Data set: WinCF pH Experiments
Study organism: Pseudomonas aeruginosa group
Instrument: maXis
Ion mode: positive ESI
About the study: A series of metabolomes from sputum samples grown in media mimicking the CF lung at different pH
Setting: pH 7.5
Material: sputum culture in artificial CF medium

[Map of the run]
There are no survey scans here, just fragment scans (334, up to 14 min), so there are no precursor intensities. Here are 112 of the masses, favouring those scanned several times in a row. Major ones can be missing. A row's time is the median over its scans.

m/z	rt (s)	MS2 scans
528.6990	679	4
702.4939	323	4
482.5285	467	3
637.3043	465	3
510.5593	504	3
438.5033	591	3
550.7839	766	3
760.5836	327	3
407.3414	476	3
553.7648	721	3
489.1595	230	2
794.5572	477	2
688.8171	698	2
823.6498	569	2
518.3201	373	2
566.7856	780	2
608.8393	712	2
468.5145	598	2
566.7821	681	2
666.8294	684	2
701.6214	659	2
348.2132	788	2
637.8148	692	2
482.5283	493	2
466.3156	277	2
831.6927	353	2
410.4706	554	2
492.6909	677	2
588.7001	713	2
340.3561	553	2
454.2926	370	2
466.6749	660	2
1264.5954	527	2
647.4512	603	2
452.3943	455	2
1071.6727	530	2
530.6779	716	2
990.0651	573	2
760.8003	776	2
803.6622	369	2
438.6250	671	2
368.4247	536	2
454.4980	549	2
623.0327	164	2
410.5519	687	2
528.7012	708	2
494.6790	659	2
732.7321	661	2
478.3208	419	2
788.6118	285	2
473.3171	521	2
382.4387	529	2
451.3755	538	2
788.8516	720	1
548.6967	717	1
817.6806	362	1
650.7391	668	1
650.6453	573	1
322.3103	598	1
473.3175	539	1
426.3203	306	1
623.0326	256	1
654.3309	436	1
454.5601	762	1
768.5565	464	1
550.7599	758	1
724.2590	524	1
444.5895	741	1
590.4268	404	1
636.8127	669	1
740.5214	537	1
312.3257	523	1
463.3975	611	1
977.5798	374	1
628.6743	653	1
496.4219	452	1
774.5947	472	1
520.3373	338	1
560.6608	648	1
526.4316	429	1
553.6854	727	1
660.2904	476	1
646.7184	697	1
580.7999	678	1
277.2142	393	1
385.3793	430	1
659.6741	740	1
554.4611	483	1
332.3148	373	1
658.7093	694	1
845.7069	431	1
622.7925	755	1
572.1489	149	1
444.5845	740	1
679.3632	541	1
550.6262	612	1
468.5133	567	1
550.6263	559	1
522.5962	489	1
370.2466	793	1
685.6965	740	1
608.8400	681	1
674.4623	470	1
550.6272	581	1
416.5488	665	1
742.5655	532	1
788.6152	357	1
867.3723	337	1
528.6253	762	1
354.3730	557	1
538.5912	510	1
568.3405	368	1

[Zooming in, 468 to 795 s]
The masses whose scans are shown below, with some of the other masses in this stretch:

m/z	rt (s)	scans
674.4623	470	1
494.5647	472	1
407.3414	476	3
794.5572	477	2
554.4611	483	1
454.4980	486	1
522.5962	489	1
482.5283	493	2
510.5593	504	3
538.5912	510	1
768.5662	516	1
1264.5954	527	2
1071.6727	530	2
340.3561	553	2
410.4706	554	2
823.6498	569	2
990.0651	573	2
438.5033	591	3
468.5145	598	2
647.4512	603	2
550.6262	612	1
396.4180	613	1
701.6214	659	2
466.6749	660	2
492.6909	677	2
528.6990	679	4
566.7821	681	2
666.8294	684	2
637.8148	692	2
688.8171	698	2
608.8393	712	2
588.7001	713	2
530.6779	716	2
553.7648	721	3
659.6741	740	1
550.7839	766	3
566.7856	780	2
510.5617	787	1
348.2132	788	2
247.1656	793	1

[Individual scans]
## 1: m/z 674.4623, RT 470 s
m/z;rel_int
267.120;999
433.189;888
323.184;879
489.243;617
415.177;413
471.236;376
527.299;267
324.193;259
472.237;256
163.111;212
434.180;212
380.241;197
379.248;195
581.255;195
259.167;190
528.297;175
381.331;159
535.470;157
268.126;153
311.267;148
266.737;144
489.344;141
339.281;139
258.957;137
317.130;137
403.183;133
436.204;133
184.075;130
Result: Ion formula probably C39H64NO8+. A better scan would help confirm this. Some main peaks are unassigned, so the spectrum may be mixed.

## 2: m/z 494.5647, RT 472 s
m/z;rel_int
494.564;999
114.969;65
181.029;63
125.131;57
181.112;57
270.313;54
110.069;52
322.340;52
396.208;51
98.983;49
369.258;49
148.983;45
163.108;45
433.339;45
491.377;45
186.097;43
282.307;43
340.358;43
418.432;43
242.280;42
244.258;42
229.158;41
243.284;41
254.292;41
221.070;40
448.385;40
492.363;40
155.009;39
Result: Ion formula probably C34H72N+. A better scan would help confirm this.

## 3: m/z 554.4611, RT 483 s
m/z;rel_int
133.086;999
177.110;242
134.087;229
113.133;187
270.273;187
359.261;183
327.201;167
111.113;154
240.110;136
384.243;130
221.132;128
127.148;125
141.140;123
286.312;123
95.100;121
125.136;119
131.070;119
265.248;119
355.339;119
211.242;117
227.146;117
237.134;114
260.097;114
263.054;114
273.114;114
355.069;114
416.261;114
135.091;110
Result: By mass alone: 127.148 C9H19+, 113.133 C8H17+. No formula scored well. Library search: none.

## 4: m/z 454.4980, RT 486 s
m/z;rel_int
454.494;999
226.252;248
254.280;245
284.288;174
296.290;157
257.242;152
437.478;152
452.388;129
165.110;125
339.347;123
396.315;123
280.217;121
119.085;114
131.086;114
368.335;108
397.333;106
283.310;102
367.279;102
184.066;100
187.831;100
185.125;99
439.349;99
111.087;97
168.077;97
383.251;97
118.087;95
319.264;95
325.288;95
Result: Ion formula probably C30H64NO+. Some main peaks are unassigned, so the spectrum may be mixed.

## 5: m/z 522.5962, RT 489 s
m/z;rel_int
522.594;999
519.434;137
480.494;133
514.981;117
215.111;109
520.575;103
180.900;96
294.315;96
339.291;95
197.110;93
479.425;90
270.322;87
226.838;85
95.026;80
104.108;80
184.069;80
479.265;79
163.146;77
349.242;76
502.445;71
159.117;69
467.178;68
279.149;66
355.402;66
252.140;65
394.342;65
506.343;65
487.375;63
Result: Ion formula probably C36H76N+.

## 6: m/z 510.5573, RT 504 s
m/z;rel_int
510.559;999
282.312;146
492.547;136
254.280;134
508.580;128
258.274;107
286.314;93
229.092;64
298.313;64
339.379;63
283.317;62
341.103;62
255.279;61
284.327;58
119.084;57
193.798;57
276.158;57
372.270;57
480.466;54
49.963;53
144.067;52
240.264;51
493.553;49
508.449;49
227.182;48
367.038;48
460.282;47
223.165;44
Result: Ion formula probably C34H72NO+. A better scan would help confirm this.

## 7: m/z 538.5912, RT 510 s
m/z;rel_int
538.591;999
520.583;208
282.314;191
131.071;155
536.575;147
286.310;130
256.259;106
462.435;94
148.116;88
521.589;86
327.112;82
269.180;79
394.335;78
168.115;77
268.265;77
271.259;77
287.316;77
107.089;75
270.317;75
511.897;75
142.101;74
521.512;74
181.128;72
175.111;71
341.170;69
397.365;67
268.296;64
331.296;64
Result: Ion formula probably C36H76NO+.

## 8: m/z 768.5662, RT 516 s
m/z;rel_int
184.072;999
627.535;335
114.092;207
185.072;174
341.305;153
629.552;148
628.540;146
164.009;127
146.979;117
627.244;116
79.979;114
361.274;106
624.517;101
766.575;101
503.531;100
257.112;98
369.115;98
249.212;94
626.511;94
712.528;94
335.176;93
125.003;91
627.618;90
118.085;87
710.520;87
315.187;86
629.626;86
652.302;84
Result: By mass alone: 114.092 C6H12NO+. No formula scored well. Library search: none.

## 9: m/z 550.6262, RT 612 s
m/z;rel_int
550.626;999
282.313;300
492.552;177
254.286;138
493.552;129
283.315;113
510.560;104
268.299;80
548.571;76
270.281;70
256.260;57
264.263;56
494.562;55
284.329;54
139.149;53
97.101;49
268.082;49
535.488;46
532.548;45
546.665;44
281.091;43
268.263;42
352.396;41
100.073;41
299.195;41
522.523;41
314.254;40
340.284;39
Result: Ion formula probably C38H80N+. A better scan would help confirm this.

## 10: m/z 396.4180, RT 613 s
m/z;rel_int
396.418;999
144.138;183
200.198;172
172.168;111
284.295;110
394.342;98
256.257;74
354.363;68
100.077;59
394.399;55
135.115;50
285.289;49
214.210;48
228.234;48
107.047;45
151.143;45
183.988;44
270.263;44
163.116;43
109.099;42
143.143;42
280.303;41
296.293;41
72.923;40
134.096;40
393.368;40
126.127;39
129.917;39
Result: Ion formula probably C26H54NO+. A better scan would help confirm this.

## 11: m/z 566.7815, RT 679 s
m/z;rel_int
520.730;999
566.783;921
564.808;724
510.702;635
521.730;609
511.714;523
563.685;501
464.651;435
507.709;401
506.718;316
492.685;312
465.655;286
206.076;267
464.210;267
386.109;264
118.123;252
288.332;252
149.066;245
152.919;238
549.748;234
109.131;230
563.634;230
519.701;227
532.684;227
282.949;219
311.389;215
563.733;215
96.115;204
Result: Neutral losses: C3H9N to 507.709. By mass alone: 118.123 C6H16NO+. No formula scored well. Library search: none.

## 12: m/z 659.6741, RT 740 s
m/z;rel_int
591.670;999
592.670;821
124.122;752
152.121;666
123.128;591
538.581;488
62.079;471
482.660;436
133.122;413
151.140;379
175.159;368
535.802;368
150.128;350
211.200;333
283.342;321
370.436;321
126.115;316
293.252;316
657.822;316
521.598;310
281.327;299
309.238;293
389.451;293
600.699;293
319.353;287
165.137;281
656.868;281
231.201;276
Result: By mass alone: 150.128 C10H16N+, 133.122 C7H17O2+. No formula scored well. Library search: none.

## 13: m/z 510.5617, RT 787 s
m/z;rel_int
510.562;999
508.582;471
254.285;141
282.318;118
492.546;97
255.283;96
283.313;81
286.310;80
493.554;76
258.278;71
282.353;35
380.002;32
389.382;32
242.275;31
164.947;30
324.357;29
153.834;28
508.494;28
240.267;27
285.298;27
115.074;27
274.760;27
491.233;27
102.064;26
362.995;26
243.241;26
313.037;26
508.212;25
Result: Ion formula probably C34H72NO+.

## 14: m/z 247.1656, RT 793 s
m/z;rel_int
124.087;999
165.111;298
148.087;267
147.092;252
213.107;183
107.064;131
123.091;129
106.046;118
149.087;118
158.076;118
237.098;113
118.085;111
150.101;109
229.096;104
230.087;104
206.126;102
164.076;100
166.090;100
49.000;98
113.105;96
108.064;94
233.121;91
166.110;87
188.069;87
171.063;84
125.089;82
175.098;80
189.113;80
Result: Ion formula probably C12H19N6+. A better scan would help confirm this.
Peak formulas, by exact mass: 189.113: C10H13N4+ loss of C2H6N2; 175.098: C9H11N4+ loss of C3H8N2; 148.087: C8H10N3+ loss of C4H9N3; 147.092: C9H11N2+; 124.087: C6H10N3+; 123.091: C7H11N2+

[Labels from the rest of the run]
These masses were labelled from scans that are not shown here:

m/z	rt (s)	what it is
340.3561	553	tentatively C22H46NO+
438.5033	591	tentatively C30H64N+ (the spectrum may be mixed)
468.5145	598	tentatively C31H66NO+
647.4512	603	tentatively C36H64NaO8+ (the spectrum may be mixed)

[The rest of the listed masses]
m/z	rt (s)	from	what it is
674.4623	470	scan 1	tentatively C39H64NO8+ (the spectrum may be mixed)
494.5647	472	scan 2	tentatively C34H72N+
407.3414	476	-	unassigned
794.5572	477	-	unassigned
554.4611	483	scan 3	unassigned
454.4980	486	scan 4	tentatively C30H64NO+ (the spectrum may be mixed)
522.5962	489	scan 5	tentatively C36H76N+
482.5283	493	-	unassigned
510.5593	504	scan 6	tentatively C34H72NO+
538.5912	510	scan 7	tentatively C36H76NO+
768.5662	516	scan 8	unassigned
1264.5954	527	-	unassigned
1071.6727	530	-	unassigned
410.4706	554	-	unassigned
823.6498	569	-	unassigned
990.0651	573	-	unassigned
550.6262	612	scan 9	tentatively C38H80N+
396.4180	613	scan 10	tentatively C26H54NO+
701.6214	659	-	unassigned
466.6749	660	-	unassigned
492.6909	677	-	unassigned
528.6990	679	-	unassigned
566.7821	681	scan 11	unassigned
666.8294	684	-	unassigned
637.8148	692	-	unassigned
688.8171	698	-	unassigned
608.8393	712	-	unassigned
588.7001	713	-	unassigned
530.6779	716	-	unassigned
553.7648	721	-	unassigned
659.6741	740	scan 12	unassigned
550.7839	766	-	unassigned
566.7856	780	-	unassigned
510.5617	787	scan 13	tentatively C34H72NO+
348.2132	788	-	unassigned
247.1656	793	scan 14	tentatively C12H19N6+